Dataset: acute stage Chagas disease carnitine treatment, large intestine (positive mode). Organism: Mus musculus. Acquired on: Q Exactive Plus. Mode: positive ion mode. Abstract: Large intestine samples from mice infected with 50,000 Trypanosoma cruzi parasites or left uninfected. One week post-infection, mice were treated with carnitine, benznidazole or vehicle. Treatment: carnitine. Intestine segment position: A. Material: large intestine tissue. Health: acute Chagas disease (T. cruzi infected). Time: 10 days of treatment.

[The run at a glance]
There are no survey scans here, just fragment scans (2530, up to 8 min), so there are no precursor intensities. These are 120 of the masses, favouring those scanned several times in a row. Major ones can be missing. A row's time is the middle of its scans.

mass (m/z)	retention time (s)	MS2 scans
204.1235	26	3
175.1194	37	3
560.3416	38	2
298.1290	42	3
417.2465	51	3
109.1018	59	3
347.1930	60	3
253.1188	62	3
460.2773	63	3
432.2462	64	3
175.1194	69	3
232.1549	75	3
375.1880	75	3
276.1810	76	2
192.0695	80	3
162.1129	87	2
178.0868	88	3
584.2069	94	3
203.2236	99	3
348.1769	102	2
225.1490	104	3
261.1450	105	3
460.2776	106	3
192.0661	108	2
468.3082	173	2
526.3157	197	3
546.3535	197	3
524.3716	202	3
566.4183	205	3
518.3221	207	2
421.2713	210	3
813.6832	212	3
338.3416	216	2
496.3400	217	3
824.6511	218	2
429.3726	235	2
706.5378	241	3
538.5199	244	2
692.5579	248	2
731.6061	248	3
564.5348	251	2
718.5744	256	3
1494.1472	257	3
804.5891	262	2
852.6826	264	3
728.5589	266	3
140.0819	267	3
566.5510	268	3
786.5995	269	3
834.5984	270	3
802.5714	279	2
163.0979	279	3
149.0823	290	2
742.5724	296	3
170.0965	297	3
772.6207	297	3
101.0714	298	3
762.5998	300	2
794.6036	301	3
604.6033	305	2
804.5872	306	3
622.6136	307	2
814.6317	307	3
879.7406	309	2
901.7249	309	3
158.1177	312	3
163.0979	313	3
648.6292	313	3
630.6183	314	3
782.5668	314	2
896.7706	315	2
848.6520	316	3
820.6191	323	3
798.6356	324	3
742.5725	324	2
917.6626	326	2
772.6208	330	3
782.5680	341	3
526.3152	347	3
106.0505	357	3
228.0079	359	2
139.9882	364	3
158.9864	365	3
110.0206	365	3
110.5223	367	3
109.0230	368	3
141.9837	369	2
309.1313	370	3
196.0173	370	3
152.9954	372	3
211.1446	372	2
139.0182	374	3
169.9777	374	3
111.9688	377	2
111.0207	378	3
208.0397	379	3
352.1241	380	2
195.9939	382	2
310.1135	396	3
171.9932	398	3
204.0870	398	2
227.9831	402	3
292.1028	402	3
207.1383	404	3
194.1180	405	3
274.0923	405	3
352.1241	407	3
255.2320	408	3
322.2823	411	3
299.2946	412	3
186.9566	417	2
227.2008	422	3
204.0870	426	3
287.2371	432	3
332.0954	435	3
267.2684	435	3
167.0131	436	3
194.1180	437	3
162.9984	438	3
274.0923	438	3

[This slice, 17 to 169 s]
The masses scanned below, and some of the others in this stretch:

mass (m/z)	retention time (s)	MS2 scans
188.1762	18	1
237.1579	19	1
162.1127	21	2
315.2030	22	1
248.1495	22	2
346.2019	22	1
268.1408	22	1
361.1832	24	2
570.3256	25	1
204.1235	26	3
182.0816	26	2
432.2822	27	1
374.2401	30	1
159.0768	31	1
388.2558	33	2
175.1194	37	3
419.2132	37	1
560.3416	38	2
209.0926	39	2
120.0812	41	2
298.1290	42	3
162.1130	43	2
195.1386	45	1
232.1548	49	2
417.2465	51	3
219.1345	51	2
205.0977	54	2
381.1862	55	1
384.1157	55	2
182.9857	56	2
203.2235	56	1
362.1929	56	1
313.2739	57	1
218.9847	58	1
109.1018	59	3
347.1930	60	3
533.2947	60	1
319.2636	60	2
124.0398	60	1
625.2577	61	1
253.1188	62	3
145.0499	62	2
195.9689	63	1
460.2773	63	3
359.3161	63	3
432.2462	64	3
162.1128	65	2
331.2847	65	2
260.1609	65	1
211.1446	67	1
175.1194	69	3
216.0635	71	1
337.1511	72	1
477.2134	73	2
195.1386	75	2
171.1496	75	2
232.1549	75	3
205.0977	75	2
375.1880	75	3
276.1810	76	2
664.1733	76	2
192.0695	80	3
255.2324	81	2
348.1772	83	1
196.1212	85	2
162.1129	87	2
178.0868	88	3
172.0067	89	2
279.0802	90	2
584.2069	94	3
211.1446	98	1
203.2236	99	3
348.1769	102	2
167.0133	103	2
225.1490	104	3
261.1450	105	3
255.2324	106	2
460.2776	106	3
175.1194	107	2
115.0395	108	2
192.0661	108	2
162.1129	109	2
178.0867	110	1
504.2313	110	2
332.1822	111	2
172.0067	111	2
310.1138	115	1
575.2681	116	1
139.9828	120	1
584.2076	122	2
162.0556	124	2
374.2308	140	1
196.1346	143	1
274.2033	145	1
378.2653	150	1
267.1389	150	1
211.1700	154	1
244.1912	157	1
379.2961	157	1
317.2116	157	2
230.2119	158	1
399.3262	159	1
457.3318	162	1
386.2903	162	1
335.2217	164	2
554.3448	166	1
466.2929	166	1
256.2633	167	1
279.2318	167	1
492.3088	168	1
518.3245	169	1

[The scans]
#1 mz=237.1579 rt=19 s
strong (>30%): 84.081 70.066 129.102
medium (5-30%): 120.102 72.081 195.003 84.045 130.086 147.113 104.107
Fragments with one fitting formula: 147.113 C6H15N2O2+, 120.102 C5H14NO2+, 104.107 C5H14NO+, 84.081 C5H10N+, 84.045 C4H6NO+, 72.081 C4H10N+, 70.066 C4H8N+. Commonly read as 84.081 (lysine or pipecolate immonium), 70.066 (proline immonium), though other structures fit. No formula scored well. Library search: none.

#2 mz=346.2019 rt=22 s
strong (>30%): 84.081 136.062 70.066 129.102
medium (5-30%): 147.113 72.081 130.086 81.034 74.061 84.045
Fragments with one fitting formula: 147.113 C6H15N2O2+, 84.081 C5H10N+, 84.045 C4H6NO+, 81.034 C5H5O+, 74.061 C3H8NO+, 72.081 C4H10N+, 70.066 C4H8N+. Commonly read as 84.081 (lysine or pipecolate immonium), 70.066 (proline immonium), though other structures fit. No formula scored well. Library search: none.

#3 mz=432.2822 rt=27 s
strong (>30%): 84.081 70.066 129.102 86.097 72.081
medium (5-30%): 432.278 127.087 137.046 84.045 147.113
Fragments with one fitting formula: 147.113 C6H15N2O2+, 86.097 C5H12N+, 84.081 C5H10N+, 84.045 C4H6NO+, 72.081 C4H10N+, 70.066 C4H8N+. Commonly read as 86.097 (leucine or isoleucine immonium), 84.081 (lysine or pipecolate immonium), 84.045 (glutamate or glutamine fragment), though other structures fit. Ranked ion formulas (unconfirmed): C19H38N5O6+, score 0.12. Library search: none.

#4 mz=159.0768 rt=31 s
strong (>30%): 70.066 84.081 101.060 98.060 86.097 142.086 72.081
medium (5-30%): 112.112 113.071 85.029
C6H11N2O3+; most likely C6H10N2O3 as [M+H]+. No structure assigned.
Peaks:
- 70.066 C4H8N+
- 72.081 C4H10N+
- 84.081 C5H10N+
- 85.029 C4H5O2+
- 98.060 C5H8NO+
- 101.060 C5H9O2+
- 113.071 C5H9N2O+

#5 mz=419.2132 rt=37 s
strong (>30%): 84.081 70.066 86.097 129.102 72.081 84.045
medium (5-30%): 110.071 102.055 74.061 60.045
Fragments with one fitting formula: 102.055 C4H8NO2+, 86.097 C5H12N+, 84.081 C5H10N+, 84.045 C4H6NO+, 74.061 C3H8NO+, 72.081 C4H10N+, 70.066 C4H8N+, 60.045 C2H6NO+. Commonly read as 86.097 (leucine or isoleucine immonium), 84.081 (lysine or pipecolate immonium), 84.045 (glutamate or glutamine fragment), though other structures fit. Ranked ion formulas (unconfirmed): C17H31N4O8+, score 0.20. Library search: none.

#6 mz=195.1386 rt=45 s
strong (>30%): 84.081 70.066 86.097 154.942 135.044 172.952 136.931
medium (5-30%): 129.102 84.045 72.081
Fragments with one fitting formula: 86.097 C5H12N+, 72.081 C4H10N+. Commonly read as 86.097 (leucine or isoleucine immonium), though other structures fit. No formula scored well. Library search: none.

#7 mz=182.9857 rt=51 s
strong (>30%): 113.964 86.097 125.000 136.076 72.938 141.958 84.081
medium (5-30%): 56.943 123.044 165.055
Likely iron adduct ion: FeC5H7N2O2+.

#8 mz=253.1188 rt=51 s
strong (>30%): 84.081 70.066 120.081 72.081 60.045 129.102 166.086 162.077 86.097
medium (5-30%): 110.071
[M+H]+ of C12H16N2O4; probably Ser-phe, NC(CO)C(=O)NC(Cc1ccccc1)C(=O)O or a near isomer.
Peaks:
- 60.045 C2H6NO+
- 70.066 C4H8N+
- 72.081 C4H10N+
- 84.081 C5H10N+
- 86.097 C5H12N+
- 120.081 C8H10N+
- 129.102 C6H13N2O+
- 162.077 C6H12NO4+
- 166.086 C9H12NO2+

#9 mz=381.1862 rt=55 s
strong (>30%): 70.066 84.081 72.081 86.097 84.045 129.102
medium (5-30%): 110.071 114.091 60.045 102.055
Fragments with one fitting formula: 110.071 C5H8N3+, 102.055 C4H8NO2+, 86.097 C5H12N+, 84.081 C5H10N+, 84.045 C4H6NO+, 72.081 C4H10N+, 70.066 C4H8N+, 60.045 C2H6NO+. Commonly read as 110.071 (histidine immonium), 86.097 (leucine or isoleucine immonium), 84.081 (lysine or pipecolate immonium), though other structures fit. Ranked ion formulas (unconfirmed): C15H29N2O9+, score 0.30. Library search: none.

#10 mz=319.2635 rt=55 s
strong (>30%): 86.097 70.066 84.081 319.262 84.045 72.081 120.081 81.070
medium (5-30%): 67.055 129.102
Fragments with one fitting formula: 86.097 C5H12N+, 84.081 C5H10N+, 84.045 C4H6NO+, 81.070 C6H9+, 72.081 C4H10N+, 70.066 C4H8N+, 67.055 C5H7+. Commonly read as 86.097 (leucine or isoleucine immonium), 84.081 (lysine or pipecolate immonium), 84.045 (glutamate or glutamine fragment), though other structures fit. No formula scored well. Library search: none.

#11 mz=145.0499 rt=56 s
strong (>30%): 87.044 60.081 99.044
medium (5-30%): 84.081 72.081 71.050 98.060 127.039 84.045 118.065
Losses from the precursor: CH2O2 to 99.044, C2H2O3 to 71.050. Fragments with one fitting formula: 87.044 C4H7O2+, 84.045 C4H6NO+, 71.050 C4H7O+. No formula scored well. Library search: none.

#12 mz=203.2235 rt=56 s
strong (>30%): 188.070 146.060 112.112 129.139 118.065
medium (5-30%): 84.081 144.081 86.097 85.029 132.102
Composition C10H27N4+; not identified further. Much of the strong signal is not assigned to this ion.

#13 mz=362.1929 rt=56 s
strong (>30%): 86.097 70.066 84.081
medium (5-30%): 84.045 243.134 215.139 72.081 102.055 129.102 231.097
C15H28N3O7+; most likely C15H27N3O7 as [M+H]+. No structure assigned.
Peaks:
- 70.066 C4H8N+
- 72.081 C4H10N+
- 84.045 C4H6NO+
- 84.081 C5H10N+
- 86.097 C5H12N+
- 102.055 C4H8NO2+
- 129.102 C6H13N2O+
- 215.139 C10H19N2O3+
- 231.097 C9H15N2O5+
- 243.134 C11H19N2O4+

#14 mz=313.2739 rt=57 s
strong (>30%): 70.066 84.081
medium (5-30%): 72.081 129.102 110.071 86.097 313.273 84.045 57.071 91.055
Fragments with one fitting formula: 91.055 C7H7+, 86.097 C5H12N+, 84.081 C5H10N+, 84.045 C4H6NO+, 72.081 C4H10N+, 70.066 C4H8N+, 57.071 C4H9+. Commonly read as 86.097 (leucine or isoleucine immonium), 84.081 (lysine or pipecolate immonium), 84.045 (glutamate or glutamine fragment), though other structures fit. No formula scored well. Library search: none.

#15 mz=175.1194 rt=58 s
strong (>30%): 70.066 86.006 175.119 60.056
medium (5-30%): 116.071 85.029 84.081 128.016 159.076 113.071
[M+H]+ of C6H14N4O2, probably Arginine, NC(N)=NCCCC(N)C(=O)O.
Possible structures for C6H14N4O2 [M+H]+ (probability):
- Arginine, NC(N)=NCCCC(N)C(=O)O 82%
- none of these 18%
Peaks:
- 70.066 C4H8N+
- 84.081 C5H10N+
- 85.029 C4H5O2+
- 113.071 C5H9N2O+
- 116.071 C5H10NO2+
- 175.119 C6H15N4O2+ precursor

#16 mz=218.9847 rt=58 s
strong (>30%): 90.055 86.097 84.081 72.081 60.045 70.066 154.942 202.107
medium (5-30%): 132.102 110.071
Likely inorganic or metal-containing ion. A better scan would help confirm this.

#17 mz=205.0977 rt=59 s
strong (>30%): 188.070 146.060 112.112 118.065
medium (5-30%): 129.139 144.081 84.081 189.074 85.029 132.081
[M+H]+ of C11H12N2O2, probably Tryptophan, NC(Cc1c[nH]c2ccccc12)C(=O)O. Class: Indoles and derivatives.
Possible structures for C11H12N2O2 [M+H]+ (probability):
- Tryptophan, NC(Cc1c[nH]c2ccccc12)C(=O)O 80%
- none of these 20%
Peaks:
- 84.081 C5H10N+
- 85.029 C4H5O2+
- 118.065 C8H8N+
- 132.081 C9H10N+
- 144.081 C10H10N+
- 146.060 C9H8NO+
- 188.070 C11H10NO2+

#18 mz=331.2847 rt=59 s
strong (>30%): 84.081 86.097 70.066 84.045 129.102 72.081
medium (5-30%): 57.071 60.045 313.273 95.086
Fragments with one fitting formula: 95.086 C7H11+, 86.097 C5H12N+, 84.081 C5H10N+, 84.045 C4H6NO+, 72.081 C4H10N+, 70.066 C4H8N+, 60.045 C2H6NO+, 57.071 C4H9+. Commonly read as 86.097 (leucine or isoleucine immonium), 84.081 (lysine or pipecolate immonium), 84.045 (glutamate or glutamine fragment), though other structures fit. Ranked ion formulas (unconfirmed): C20H35N4+, score 0.32. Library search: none.

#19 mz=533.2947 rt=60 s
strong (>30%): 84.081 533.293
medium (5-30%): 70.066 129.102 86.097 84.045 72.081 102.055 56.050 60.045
Fragments with one fitting formula: 102.055 C4H8NO2+, 86.097 C5H12N+, 84.081 C5H10N+, 84.045 C4H6NO+, 72.081 C4H10N+, 70.066 C4H8N+, 60.045 C2H6NO+, 56.050 C3H6N+. Commonly read as 84.081 (lysine or pipecolate immonium), 70.066 (proline immonium), though other structures fit. No formula scored well. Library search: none.

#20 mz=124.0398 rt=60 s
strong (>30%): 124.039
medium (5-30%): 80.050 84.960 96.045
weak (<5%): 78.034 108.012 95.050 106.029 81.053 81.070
[M+H]+ of C6H5NO2; probably nicotinic acid, O=C(O)c1cccnc1 or a near isomer. Class: Pyridines and derivatives.
Possible structures for C6H5NO2 [M+H]+ (probability):
- nicotinic acid, O=C(O)c1cccnc1 46%
- none of these 54%
Peaks:
- 78.034 C5H4N+
- 80.050 C5H6N+
- 96.045 C5H6NO+
- 106.029 C6H4NO+
- 124.039 C6H6NO2+ precursor

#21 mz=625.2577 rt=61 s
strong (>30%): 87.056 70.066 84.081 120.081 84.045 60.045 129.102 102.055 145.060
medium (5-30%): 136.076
Fragments with one fitting formula: 145.060 C5H9N2O3+, 120.081 C8H10N+, 102.055 C4H8NO2+, 87.056 C3H7N2O+, 84.081 C5H10N+, 84.045 C4H6NO+, 70.066 C4H8N+, 60.045 C2H6NO+. Commonly read as 120.081 (phenylalanine immonium), 84.081 (lysine or pipecolate immonium), 84.045 (glutamate or glutamine fragment), though other structures fit. No formula scored well. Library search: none.

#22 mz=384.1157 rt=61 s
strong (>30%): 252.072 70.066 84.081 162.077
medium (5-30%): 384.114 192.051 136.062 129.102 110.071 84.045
[M+H]+ of C14H17N5O8, probably S-N6-succinyladenosine, O=C(O)CC(Nc1ncnc2c1ncn2C1OC(CO)C(O)C1O)C(=O)O.
Possible structures for C14H17N5O8 [M+H]+ (probability):
- S-N6-succinyladenosine, O=C(O)CC(Nc1ncnc2c1ncn2C1OC(CO)C(O)C1O)C(=O)O 86%
- none of these 14%
Peaks:
- 70.066 C4H8N+
- 84.045 C4H6NO+
- 84.081 C5H10N+
- 110.071 C5H8N3+
- 129.102 C6H13N2O+
- 384.114 C14H18N5O8+ precursor

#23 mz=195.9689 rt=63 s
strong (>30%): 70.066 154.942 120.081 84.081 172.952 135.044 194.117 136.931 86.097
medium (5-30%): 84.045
No formula scored well. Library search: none.

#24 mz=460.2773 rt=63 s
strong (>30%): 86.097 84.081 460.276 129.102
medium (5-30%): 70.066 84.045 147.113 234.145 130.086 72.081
Fragments with one fitting formula: 147.113 C6H15N2O2+, 86.097 C5H12N+, 84.081 C5H10N+, 84.045 C4H6NO+, 72.081 C4H10N+, 70.066 C4H8N+. Commonly read as 86.097 (leucine or isoleucine immonium), 84.081 (lysine or pipecolate immonium), 84.045 (glutamate or glutamine fragment), though other structures fit. No formula scored well. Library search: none.

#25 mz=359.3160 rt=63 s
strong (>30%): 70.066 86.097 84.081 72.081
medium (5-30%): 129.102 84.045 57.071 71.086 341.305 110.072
Fragments with one fitting formula: 86.097 C5H12N+, 84.081 C5H10N+, 84.045 C4H6NO+, 72.081 C4H10N+, 71.086 C5H11+, 70.066 C4H8N+, 57.071 C4H9+. Commonly read as 86.097 (leucine or isoleucine immonium), 84.081 (lysine or pipecolate immonium), 84.045 (glutamate or glutamine fragment), though other structures fit. No formula scored well. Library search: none.

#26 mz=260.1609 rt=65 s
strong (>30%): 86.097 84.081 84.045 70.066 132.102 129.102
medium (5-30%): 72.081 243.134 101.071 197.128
C11H22N3O4+; most likely C11H21N3O4 as [M+H]+. No structure assigned. Class: Carboxylic acids and derivatives.
Possible structures for C11H21N3O4 [M+H]+ (probability):
- Gln-Ile, CCC(C)C(NC(=O)C(N)CCC(N)=O)C(=O)O 32%
- Gln-Leu, CC(C)CC(NC(=O)C(N)CCC(N)=O)C(=O)O 4%
- none of these 64%
Peaks:
- 70.066 C4H8N+
- 72.081 C4H10N+
- 84.045 C4H6NO+
- 84.081 C5H10N+
- 86.097 C5H12N+
- 101.071 C4H9N2O+
- 129.102 C6H13N2O+
- 132.102 C6H14NO2+
- 197.128 C10H17N2O2+
- 243.134 C11H19N2O4+

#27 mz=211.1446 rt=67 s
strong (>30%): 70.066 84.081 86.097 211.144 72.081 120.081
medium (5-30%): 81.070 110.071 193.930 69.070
Ion formula probably C11H19N2O2+.
Peaks:
- 69.070 C5H9+
- 70.066 C4H8N+
- 72.081 C4H10N+
- 81.070 C6H9+
- 84.081 C5H10N+
- 86.097 C5H12N+
- 120.081 C8H10N+
- 211.144 C11H19N2O2+ precursor

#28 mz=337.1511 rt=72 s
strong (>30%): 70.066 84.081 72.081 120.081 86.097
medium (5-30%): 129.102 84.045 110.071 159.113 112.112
Ion formula probably C15H21N4O5+. The call may need more than this one scan.
Possible structures for C15H20N4O5 [M+H]+ (probability):
- Gly-Asn-Phe, NCC(=O)NC(CC(N)=O)C(=O)NC(Cc1ccccc1)C(=O)O 30%
- none of these 70%
Peaks:
- 70.066 C4H8N+
- 72.081 C4H10N+
- 84.045 C4H6NO+
- 84.081 C5H10N+
- 86.097 C5H12N+
- 110.071 C5H8N3+
- 112.112 C7H14N+
- 120.081 C8H10N+
- 129.102 C6H13N2O+
- 159.113 C7H15N2O2+

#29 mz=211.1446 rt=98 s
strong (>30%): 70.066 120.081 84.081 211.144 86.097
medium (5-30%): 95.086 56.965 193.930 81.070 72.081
Ion formula probably C11H19N2O2+.
Peaks:
- 70.066 C4H8N+
- 72.081 C4H10N+
- 81.070 C6H9+
- 84.081 C5H10N+
- 86.097 C5H12N+
- 95.086 C7H11+
- 120.081 C8H10N+
- 211.144 C11H19N2O2+ precursor

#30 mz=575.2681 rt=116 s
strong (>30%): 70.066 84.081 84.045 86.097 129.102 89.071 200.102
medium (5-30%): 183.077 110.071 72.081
C23H39N6O11+; most likely C23H38N6O11 as [M+H]+. No structure assigned. A better scan would help confirm this.
Peaks:
- 70.066 C4H8N+
- 72.081 C4H10N+
- 84.045 C4H6NO+
- 84.081 C5H10N+
- 86.097 C5H12N+
- 89.071 C3H9N2O+
- 110.071 C5H8N3+
- 129.102 C6H13N2O+
- 183.077 C8H11N2O3+

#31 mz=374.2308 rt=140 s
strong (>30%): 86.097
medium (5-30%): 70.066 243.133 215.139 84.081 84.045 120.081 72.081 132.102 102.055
Best formula C17H31N3O6 as [M+H]+; not identified further.
Peaks:
- 70.066 C4H8N+
- 72.081 C4H10N+
- 84.045 C4H6NO+
- 84.081 C5H10N+
- 86.097 C5H12N+
- 102.055 C4H8NO2+
- 120.081 C8H10N+
- 132.102 C6H14NO2+
- 215.139 C10H19N2O3+
- 243.133 C11H19N2O4+

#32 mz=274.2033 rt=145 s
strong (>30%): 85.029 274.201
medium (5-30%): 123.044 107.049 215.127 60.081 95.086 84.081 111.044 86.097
Ion formula probably C14H28NO4+.
Peaks:
- 60.081 C3H10N+
- 84.081 C5H10N+
- 85.029 C4H5O2+
- 86.097 C5H12N+
- 95.086 C7H11+
- 107.049 C7H7O+
- 111.044 C6H7O2+
- 123.044 C7H7O2+
- 215.127 C11H19O4+
- 274.201 C14H28NO4+ precursor

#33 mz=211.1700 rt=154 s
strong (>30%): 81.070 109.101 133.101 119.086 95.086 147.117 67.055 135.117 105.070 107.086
Fragments with one fitting formula: 135.117 C10H15+, 109.101 C8H13+, 107.086 C8H11+, 95.086 C7H11+, 81.070 C6H9+, 67.055 C5H7+. No formula scored well. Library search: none.

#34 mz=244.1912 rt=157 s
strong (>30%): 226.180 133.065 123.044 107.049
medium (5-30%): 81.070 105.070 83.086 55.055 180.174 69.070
Ion formula probably C13H26NO3+.
Peaks:
- 55.055 C4H7+
- 69.070 C5H9+
- 81.070 C6H9+
- 83.086 C6H11+
- 105.070 C8H9+
- 107.049 C7H7O+
- 123.044 C7H7O2+
- 133.065 C9H9O+
- 180.174 C12H22N+
- 226.180 C13H24NO2+

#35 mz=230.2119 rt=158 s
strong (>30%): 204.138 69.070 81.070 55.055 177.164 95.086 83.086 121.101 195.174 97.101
C13H28NO2+; most likely C13H27NO2 as [M+H]+. No structure assigned. Class: Fatty Acyls.
Possible structures for C13H27NO2 [M+H]+ (probability):
- NC(=O)CCCCCCCCCCCCO (in silico) 7%
- 13-amino-tridecanoic acid, NCCCCCCCCCCCCC(=O)O 5%
- 12-aminotridecanoic acid, CC(N)CCCCCCCCCCC(=O)O 5%
- none of these 83%
Peaks:
- 55.055 C4H7+
- 69.070 C5H9+
- 81.070 C6H9+
- 83.086 C6H11+
- 95.086 C7H11+
- 97.101 C7H13+
- 121.101 C9H13+
- 177.164 C13H21+
- 195.174 C13H23O+

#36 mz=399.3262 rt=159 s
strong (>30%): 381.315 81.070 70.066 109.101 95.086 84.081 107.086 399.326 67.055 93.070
Fragments with one fitting formula: 109.101 C8H13+, 107.086 C8H11+, 95.086 C7H11+, 93.070 C7H9+, 84.081 C5H10N+, 81.070 C6H9+, 70.066 C4H8N+, 67.055 C5H7+. Commonly read as 84.081 (lysine or pipecolate immonium), 70.066 (proline immonium), though other structures fit. No formula scored well. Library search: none.

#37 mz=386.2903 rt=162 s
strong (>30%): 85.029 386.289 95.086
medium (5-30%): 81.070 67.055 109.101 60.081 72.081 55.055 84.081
acylcarnitine; CAR 14:1;O; C21H39NO5; [M+H]+.
Peaks:
- 55.055 C4H7+
- 60.081 C3H10N+
- 67.055 C5H7+
- 72.081 C4H10N+
- 81.070 C6H9+
- 84.081 C5H10N+
- 85.029 C4H5O2+
- 95.086 C7H11+
- 109.101 C8H13+
- 386.289 C21H40NO5+ precursor

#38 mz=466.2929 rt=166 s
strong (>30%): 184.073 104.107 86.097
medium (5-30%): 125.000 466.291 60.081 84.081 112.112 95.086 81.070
Lipid: LPC 14:1 (C22H44NO7P, [M+H]+). Double-bond position and branching are not determined.
Peaks:
- 60.081 C3H10N+
- 81.070 C6H9+
- 84.081 C5H10N+
- 86.097 C5H12N+
- 95.086 C7H11+
- 104.107 C5H14NO+
- 112.112 C7H14N+
- 125.000 C2H6O4P+
- 184.073 C5H15NO4P+
- 466.291 C22H45NO7P+ precursor

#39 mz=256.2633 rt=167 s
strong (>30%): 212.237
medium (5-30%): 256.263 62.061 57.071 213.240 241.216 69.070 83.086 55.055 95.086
Composition C16H34NO+; not identified further.
Peaks:
- 55.055 C4H7+
- 57.071 C4H9+
- 62.061 C2H8NO+
- 69.070 C5H9+
- 83.086 C6H11+
- 95.086 C7H11+
- 212.237 C14H30N+
- 256.263 C16H34NO+ precursor

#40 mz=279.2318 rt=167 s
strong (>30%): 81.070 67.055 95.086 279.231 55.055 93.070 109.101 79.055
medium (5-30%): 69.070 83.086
Composition C18H31O2+; not identified further. Class: Fatty Acyls.
Peaks:
- 55.055 C4H7+
- 67.055 C5H7+
- 69.070 C5H9+
- 79.055 C6H7+
- 81.070 C6H9+
- 83.086 C6H11+
- 93.070 C7H9+
- 95.086 C7H11+
- 109.101 C8H13+
- 279.231 C18H31O2+ precursor

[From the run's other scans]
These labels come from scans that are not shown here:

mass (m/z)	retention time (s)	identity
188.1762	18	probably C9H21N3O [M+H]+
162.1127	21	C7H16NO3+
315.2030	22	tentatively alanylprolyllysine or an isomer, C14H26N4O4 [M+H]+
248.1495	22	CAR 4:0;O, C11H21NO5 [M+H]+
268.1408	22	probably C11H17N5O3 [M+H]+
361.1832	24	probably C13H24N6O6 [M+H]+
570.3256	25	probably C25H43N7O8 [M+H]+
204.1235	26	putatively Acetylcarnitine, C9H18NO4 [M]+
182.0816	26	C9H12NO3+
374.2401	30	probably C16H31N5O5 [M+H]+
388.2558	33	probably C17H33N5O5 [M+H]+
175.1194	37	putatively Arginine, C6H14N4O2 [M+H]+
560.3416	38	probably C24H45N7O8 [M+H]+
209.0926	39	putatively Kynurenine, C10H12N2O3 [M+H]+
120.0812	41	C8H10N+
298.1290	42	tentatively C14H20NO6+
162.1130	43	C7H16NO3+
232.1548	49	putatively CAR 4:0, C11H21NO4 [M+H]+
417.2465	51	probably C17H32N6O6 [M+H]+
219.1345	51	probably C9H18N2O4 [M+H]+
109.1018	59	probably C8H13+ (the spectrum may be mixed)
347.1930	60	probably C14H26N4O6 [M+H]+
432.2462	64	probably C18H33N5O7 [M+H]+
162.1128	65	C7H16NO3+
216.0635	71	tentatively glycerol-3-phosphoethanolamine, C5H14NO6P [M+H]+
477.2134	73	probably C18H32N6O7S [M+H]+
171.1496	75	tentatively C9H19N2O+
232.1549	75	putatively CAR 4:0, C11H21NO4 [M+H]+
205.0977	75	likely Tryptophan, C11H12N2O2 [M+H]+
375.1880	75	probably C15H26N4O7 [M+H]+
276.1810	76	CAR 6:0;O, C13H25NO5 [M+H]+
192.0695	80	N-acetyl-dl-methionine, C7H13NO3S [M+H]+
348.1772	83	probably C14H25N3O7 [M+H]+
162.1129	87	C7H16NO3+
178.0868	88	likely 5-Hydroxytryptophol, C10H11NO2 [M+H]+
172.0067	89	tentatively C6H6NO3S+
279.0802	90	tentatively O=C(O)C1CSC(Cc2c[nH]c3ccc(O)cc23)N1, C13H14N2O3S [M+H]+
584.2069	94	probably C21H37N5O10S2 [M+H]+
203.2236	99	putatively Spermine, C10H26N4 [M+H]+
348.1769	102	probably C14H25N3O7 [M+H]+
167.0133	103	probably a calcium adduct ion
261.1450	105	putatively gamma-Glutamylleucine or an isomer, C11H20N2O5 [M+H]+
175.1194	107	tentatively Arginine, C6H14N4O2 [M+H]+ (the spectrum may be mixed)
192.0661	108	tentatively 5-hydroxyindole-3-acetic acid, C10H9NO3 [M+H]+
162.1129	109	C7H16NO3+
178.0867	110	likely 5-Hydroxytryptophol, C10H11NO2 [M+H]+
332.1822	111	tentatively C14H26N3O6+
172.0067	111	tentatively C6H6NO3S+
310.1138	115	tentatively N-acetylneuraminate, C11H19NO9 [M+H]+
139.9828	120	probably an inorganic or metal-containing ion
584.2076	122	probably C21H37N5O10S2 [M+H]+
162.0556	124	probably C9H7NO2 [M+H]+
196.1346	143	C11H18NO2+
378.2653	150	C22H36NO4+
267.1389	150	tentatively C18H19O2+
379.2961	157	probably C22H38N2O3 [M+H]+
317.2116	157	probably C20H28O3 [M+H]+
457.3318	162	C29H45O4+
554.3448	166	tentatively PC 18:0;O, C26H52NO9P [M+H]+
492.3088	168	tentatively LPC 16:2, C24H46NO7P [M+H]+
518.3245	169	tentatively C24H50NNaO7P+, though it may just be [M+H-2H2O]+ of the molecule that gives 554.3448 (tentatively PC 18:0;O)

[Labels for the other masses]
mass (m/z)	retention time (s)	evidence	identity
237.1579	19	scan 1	unlabelled
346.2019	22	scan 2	unlabelled
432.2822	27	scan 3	unlabelled
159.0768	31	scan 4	probably C6H10N2O3 [M+H]+
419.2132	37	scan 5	unlabelled
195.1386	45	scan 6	unlabelled
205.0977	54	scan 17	likely Tryptophan, C11H12N2O2 [M+H]+
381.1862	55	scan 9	unlabelled
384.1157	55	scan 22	likely S-N6-succinyladenosine, C14H17N5O8 [M+H]+
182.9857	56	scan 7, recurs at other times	probably an iron adduct ion (perhaps background, or a peak's tail)
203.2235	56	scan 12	probably C10H27N4+ (the spectrum may be mixed)
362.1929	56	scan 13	probably C15H27N3O7 [M+H]+
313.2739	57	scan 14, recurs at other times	unlabelled (perhaps background, or a peak's tail)
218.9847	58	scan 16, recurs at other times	probably an inorganic or metal-containing ion (perhaps background, or a peak's tail)
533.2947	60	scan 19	unlabelled
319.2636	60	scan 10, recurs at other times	unlabelled (perhaps background, or a peak's tail)
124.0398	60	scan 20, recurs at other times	likely nicotinic acid or an isomer, C6H5NO2 [M+H]+ (perhaps background, or a peak's tail)
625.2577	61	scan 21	unlabelled
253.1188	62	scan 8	likely Ser-phe or an isomer, C12H16N2O4 [M+H]+
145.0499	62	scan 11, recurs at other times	unlabelled (perhaps background, or a peak's tail)
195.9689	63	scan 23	unlabelled
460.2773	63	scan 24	unlabelled
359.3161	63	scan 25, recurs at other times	unlabelled (perhaps background, or a peak's tail)
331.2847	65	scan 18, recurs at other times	unlabelled (perhaps background, or a peak's tail)
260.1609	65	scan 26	probably C11H21N3O4 [M+H]+
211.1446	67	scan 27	tentatively C11H19N2O2+
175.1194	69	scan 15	likely Arginine, C6H14N4O2 [M+H]+
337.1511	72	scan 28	tentatively C15H21N4O5+
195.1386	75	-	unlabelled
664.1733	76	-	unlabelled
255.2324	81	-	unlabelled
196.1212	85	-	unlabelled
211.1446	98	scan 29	tentatively C11H19N2O2+
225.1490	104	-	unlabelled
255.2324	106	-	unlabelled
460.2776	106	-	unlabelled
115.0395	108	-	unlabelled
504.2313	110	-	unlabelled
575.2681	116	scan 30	probably C23H38N6O11 [M+H]+
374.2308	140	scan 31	probably C17H31N3O6 [M+H]+
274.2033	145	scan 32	tentatively C14H28NO4+
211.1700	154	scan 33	unlabelled
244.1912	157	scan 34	tentatively C13H26NO3+
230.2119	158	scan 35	probably C13H27NO2 [M+H]+
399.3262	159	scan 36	unlabelled
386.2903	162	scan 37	CAR 14:1;O, C21H39NO5 [M+H]+
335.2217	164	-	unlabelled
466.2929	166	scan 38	LPC 14:1, C22H44NO7P [M+H]+
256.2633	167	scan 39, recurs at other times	C16H34NO+ (perhaps background, or a peak's tail)
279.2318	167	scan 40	C18H31O2+